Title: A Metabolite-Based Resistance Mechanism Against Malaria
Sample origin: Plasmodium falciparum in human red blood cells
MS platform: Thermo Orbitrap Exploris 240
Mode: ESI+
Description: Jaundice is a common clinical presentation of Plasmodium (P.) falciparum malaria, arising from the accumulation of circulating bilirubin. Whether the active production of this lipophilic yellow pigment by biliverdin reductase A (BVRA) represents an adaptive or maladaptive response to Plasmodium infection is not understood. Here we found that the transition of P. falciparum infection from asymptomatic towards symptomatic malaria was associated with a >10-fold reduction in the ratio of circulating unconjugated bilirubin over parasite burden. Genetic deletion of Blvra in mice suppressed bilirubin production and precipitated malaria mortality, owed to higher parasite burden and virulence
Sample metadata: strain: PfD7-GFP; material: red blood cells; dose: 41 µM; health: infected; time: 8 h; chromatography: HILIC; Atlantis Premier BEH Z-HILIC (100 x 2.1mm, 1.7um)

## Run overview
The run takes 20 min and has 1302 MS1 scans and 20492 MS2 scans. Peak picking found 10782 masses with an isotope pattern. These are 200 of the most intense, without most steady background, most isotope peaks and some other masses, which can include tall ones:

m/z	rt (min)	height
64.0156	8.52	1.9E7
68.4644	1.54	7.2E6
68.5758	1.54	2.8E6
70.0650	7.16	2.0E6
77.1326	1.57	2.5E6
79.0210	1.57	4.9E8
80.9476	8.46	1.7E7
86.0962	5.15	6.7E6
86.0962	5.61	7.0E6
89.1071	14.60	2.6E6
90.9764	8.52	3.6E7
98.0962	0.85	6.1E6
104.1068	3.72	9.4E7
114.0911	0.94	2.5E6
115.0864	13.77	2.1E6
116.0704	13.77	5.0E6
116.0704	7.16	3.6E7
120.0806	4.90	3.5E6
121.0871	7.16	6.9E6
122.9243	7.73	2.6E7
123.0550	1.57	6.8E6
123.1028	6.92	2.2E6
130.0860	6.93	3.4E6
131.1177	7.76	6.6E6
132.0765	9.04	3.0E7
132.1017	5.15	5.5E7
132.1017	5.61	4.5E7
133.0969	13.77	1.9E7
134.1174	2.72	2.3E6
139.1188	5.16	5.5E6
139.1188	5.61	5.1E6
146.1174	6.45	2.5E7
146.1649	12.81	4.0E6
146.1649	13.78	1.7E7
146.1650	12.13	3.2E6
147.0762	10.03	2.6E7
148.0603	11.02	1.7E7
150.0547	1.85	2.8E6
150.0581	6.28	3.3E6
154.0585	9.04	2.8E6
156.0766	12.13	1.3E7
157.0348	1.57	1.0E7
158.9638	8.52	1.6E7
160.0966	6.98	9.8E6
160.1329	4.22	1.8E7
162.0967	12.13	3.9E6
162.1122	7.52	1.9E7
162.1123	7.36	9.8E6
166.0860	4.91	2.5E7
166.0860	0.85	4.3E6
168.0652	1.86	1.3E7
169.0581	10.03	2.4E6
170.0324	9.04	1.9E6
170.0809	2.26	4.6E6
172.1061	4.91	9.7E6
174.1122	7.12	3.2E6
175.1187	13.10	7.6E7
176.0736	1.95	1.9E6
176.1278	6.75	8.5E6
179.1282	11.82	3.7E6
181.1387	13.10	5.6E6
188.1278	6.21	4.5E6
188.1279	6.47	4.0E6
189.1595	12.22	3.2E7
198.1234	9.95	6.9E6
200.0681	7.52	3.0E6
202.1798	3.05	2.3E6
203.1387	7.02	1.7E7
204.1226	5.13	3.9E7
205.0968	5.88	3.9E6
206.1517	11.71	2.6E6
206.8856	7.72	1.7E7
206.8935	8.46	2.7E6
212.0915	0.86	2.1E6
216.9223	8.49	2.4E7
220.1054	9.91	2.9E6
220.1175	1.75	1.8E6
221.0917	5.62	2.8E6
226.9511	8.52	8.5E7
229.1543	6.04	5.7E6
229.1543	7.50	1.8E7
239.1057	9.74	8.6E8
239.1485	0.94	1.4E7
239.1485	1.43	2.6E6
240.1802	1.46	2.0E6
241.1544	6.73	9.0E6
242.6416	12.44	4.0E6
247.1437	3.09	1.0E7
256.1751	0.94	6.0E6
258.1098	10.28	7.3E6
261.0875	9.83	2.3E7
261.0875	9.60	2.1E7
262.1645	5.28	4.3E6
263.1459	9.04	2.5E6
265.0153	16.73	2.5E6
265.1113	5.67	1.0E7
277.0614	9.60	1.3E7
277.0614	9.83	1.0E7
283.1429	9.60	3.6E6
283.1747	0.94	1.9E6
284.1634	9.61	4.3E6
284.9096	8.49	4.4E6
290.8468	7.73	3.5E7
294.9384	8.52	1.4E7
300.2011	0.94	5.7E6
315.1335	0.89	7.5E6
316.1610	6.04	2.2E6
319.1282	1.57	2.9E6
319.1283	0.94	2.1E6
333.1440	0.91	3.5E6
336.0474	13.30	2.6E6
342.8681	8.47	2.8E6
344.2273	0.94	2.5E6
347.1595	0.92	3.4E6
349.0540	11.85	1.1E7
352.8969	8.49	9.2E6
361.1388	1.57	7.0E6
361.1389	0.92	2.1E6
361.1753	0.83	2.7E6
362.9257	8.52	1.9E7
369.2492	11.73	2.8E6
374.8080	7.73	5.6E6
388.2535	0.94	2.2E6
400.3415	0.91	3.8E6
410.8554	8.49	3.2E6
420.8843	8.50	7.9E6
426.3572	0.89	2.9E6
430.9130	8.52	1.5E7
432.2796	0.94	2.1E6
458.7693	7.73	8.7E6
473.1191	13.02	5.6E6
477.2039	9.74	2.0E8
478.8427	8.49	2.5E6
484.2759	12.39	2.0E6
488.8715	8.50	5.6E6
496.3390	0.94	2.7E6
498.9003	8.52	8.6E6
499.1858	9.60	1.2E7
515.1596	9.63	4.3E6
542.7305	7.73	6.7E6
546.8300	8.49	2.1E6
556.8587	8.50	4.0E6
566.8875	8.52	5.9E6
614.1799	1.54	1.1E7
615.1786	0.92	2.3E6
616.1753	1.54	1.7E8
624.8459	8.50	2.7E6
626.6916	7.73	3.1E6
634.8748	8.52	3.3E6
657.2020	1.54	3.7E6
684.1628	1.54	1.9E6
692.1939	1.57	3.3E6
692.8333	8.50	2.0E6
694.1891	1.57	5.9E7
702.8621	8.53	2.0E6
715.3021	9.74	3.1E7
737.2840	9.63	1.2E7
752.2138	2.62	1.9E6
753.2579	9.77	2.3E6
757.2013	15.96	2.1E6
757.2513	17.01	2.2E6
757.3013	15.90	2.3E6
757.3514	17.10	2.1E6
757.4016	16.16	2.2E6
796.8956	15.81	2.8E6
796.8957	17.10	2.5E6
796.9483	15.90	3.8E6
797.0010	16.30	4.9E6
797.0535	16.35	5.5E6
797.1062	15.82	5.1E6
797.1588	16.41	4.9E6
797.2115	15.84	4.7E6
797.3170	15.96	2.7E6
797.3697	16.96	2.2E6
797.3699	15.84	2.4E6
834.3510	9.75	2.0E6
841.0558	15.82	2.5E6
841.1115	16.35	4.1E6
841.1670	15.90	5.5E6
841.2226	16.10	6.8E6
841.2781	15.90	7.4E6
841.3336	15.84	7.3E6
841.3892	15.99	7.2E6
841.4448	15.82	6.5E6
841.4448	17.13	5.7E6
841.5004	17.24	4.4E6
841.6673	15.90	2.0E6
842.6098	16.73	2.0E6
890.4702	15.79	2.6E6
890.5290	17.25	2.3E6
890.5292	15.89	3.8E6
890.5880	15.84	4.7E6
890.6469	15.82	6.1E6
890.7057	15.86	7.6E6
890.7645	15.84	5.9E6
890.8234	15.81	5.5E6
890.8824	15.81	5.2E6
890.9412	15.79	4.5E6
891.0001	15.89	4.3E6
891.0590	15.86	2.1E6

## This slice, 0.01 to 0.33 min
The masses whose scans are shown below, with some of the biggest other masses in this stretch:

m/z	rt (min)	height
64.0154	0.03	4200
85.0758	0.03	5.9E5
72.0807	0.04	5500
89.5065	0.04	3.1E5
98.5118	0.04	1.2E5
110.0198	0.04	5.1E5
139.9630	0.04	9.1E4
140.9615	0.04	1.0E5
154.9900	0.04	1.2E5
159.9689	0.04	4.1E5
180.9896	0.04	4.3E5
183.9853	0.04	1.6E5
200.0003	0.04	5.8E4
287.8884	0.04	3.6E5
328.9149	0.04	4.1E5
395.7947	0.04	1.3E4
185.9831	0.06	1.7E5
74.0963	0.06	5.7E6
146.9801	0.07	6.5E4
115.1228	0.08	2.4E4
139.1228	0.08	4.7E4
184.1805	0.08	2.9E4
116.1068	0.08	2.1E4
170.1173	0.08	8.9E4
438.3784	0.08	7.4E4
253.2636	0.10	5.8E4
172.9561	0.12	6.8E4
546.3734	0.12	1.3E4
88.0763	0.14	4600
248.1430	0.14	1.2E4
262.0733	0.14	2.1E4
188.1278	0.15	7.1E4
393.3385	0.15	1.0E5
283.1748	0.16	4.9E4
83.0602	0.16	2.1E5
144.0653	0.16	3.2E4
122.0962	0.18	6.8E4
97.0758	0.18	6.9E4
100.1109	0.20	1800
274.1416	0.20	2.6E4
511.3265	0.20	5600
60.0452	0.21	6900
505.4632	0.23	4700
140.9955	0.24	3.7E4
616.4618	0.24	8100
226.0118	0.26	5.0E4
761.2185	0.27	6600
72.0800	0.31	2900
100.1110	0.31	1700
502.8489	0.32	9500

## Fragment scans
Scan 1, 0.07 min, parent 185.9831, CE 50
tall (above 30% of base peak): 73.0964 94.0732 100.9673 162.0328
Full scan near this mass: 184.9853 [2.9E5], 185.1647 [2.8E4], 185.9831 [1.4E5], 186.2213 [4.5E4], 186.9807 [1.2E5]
Likely inorganic or metal-containing ion. A better scan would help confirm this.

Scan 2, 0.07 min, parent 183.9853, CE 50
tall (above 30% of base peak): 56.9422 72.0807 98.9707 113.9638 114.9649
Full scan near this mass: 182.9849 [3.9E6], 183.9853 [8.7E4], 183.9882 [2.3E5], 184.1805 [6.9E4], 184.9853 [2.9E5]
Likely inorganic or metal-containing ion.

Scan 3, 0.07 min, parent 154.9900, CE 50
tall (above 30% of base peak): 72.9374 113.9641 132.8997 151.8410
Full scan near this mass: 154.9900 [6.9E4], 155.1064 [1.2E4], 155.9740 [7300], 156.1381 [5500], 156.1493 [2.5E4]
Likely inorganic or metal-containing ion.

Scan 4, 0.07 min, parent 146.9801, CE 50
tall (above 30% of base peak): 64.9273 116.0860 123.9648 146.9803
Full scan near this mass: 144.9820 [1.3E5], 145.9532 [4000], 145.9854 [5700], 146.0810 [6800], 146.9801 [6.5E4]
Likely inorganic or metal-containing ion. A better scan would help confirm this.

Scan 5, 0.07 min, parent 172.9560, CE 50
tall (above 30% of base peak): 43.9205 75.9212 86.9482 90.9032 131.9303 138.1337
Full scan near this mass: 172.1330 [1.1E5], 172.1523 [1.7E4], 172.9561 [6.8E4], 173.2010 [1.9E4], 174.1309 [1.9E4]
Likely inorganic or metal-containing ion. The spectrum may be mixed.

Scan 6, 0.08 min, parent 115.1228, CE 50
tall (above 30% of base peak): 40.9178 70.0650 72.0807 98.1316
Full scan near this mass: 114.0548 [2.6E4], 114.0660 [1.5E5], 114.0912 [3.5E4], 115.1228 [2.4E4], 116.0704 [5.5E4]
C6H15N2+; most likely C6H14N2 as [M+H]+. No structure assigned. Class: Organonitrogen compounds. The spectrum may be mixed.
Assigned peaks:
  72.0807 C4H10N+ (loss of C2H5N)
  70.0650 C4H8N+ (loss of C2H7N)

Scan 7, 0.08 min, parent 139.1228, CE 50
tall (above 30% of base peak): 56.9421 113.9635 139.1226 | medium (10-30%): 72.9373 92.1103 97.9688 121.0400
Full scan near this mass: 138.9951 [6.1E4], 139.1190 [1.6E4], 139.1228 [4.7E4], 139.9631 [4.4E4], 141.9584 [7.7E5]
Ion formula C8H15N2+; adduct and structure open. A better scan would help confirm this. Some main peaks are unassigned, so the spectrum may be mixed. The spectrum may be mixed.

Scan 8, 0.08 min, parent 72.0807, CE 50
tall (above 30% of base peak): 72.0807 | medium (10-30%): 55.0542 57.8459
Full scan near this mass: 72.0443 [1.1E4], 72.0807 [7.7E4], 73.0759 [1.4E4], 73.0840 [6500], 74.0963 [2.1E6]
Ion formula C4H10N+; adduct and structure open. A better scan would help confirm this.
Assigned peaks:
  72.0807 C4H10N+ (precursor)
  55.0542 C4H7+ (loss of NH3)

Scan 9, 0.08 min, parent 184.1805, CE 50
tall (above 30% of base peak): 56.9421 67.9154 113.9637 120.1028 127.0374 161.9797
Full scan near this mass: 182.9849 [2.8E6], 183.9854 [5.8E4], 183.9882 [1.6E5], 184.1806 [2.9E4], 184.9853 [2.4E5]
Ion formula C10H22N3+; adduct and structure open. This ion alone may not settle the call. Some main peaks are unassigned, so the spectrum may be mixed. The spectrum may be mixed.

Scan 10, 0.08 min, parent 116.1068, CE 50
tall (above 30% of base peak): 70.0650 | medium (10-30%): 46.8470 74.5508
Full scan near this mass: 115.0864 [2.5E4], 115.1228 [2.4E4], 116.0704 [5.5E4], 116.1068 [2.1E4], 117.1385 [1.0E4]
Ion formula C6H14NO+; adduct and structure open. A better scan would help confirm this. The spectrum may be mixed.
Assigned peaks:
  70.0650 C4H8N+ (loss of C2H6O)

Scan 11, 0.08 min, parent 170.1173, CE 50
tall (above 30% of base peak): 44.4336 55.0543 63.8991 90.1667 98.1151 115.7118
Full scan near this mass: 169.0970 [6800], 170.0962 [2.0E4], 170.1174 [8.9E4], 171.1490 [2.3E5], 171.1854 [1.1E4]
Ion formula C9H16NO2+; adduct and structure open. Some main peaks are unassigned, so the spectrum may be mixed.

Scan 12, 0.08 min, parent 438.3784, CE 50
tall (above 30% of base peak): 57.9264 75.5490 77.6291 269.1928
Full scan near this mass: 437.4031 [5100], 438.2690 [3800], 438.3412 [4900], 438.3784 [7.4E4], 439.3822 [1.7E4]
Best ion formula, uncertain: C23H52NO6+. A better scan would help confirm this. Some main peaks are unassigned, so the spectrum may be mixed.

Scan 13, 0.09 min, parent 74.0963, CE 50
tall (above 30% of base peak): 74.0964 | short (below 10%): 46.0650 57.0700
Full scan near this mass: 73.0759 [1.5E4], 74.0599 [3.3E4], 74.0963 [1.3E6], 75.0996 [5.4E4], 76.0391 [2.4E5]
Ion formula C4H12N+; adduct and structure open. May be an in-source fragment.
Assigned peaks:
  74.0964 C4H12N+ (precursor)
  57.0700 C4H9+ (loss of NH3)
  46.0650 C2H8N+ (loss of C2H4)

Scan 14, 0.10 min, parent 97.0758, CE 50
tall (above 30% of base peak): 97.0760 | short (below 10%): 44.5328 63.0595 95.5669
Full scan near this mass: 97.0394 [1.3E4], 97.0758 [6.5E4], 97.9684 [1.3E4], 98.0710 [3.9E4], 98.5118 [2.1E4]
Best ion formula, uncertain: C5H9N2+. A better scan would help confirm this.

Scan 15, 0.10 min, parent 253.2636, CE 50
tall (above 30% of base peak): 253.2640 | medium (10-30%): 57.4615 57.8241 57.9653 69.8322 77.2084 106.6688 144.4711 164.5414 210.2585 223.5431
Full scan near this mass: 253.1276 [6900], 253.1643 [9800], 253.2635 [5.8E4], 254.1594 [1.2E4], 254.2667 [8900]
Ion formula C16H33N2+; adduct and structure open. A better scan would help confirm this. Some main peaks are unassigned, so the spectrum may be mixed.

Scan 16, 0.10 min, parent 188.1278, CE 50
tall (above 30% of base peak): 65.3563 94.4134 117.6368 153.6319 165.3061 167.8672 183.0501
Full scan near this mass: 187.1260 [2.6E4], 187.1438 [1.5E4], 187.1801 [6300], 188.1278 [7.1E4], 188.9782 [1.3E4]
Ion formula C9H18NO3+; adduct and structure open. A better scan would help confirm this. Some main peaks are unassigned, so the spectrum may be mixed.

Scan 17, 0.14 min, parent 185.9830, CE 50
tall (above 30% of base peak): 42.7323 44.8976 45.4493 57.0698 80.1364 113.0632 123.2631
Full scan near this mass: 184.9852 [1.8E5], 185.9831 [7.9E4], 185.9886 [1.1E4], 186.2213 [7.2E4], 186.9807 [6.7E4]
Likely inorganic or metal-containing ion. A better scan would help confirm this. The spectrum may be mixed.

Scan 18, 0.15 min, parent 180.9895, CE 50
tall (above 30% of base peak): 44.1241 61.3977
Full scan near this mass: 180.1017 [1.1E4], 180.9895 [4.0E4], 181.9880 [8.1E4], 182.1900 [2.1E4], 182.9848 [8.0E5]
Likely inorganic or metal-containing ion. A better scan would help confirm this.

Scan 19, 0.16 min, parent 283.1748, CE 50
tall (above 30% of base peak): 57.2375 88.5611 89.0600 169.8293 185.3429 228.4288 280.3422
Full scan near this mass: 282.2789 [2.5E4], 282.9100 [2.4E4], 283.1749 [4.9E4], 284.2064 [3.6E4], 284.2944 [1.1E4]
Best ion formula, uncertain: C12H27O7+. Some main peaks are unassigned, so the spectrum may be mixed.

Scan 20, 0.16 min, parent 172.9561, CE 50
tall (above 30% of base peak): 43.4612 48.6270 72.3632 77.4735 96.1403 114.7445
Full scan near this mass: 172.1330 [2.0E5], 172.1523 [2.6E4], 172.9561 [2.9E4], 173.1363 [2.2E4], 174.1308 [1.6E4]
Likely inorganic or metal-containing ion. A better scan would help confirm this. The spectrum may be mixed.

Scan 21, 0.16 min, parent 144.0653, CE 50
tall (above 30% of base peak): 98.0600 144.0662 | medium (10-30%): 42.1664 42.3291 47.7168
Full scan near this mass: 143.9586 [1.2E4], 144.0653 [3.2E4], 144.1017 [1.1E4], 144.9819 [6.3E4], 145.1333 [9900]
Ion formula C6H10NO3+; adduct and structure open. A better scan would help confirm this. The spectrum may be mixed.

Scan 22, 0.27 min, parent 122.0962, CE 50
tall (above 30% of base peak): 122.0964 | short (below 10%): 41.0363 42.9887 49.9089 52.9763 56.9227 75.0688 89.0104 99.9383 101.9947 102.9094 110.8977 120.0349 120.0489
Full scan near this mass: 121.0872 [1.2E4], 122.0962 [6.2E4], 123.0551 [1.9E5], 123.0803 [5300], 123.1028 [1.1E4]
Best ion formula, uncertain: C8H12N+. This ion alone may not settle the call.

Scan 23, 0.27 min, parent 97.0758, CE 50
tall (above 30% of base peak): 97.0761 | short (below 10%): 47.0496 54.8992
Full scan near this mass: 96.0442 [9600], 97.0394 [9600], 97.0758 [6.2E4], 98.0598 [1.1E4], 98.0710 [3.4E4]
Best ion formula, uncertain: C5H9N2+. A better scan would help confirm this.

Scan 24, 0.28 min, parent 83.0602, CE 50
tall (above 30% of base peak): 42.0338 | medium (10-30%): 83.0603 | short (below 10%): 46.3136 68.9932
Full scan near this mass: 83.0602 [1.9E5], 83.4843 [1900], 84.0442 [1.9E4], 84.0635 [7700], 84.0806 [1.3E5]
Ion formula C4H7N2+; adduct and structure open. A better scan would help confirm this.
Assigned peaks:
  83.0603 C4H7N2+ (precursor)
  42.0338 C2H4N+ (loss of C2H3N)

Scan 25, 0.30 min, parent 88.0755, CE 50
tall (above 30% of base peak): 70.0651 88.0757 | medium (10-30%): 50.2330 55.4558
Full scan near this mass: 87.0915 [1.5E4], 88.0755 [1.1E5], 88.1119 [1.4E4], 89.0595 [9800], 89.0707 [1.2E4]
C4H10NO+; most likely C4H9NO as [M+H]+. No structure assigned. A better scan would help confirm this.
Assigned peaks:
  88.0757 C4H10NO+ (precursor)
  70.0651 C4H8N+ (loss of H2O)

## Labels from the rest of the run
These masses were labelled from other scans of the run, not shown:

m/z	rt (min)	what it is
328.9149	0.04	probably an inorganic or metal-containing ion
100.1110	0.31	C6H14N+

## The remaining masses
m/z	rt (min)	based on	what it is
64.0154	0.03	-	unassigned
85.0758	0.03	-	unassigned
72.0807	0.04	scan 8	probably C4H10N+
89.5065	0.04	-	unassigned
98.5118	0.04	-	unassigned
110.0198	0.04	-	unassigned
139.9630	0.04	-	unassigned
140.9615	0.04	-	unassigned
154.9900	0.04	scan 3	probably an inorganic or metal-containing ion
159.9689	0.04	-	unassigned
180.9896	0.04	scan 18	probably an inorganic or metal-containing ion
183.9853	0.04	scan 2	probably an inorganic or metal-containing ion
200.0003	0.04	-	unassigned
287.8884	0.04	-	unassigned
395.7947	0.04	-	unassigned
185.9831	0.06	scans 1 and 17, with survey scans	probably an isotope peak of 183.9853
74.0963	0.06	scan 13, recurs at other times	C4H12N+ (perhaps background, or a peak's tail)
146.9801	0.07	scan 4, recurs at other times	probably an inorganic or metal-containing ion (perhaps background, or a peak's tail)
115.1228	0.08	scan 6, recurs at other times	probably C6H14N2 [M+H]+ (the spectrum may be mixed) (perhaps background, or a peak's tail)
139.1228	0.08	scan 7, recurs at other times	probably C8H15N2+ (the spectrum may be mixed) (perhaps background, or a peak's tail)
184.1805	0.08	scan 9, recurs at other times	probably C10H22N3+ (the spectrum may be mixed) (perhaps background, or a peak's tail)
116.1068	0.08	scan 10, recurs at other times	probably C6H14NO+ (the spectrum may be mixed) (perhaps background, or a peak's tail)
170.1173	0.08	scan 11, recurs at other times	probably C9H16NO2+ (the spectrum may be mixed) (perhaps background, or a peak's tail)
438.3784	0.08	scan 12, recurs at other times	tentatively C23H52NO6+ (the spectrum may be mixed) (perhaps background, or a peak's tail)
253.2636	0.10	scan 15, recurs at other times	probably C16H33N2+ (the spectrum may be mixed) (perhaps background, or a peak's tail)
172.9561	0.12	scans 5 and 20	probably an inorganic or metal-containing ion
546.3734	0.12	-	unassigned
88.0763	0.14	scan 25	probably C4H9NO [M+H]+
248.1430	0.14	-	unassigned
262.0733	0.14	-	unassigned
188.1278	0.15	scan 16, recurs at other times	probably C9H18NO3+ (the spectrum may be mixed) (perhaps background, or a peak's tail)
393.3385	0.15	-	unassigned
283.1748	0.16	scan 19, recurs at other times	tentatively C12H27O7+ (the spectrum may be mixed) (perhaps background, or a peak's tail)
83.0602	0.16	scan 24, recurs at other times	probably C4H7N2+ (perhaps background, or a peak's tail)
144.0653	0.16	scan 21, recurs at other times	probably C6H10NO3+ (the spectrum may be mixed) (perhaps background, or a peak's tail)
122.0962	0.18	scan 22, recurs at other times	tentatively C8H12N+ (perhaps background, or a peak's tail)
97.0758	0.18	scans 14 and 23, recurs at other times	tentatively C5H9N2+ (perhaps background, or a peak's tail)
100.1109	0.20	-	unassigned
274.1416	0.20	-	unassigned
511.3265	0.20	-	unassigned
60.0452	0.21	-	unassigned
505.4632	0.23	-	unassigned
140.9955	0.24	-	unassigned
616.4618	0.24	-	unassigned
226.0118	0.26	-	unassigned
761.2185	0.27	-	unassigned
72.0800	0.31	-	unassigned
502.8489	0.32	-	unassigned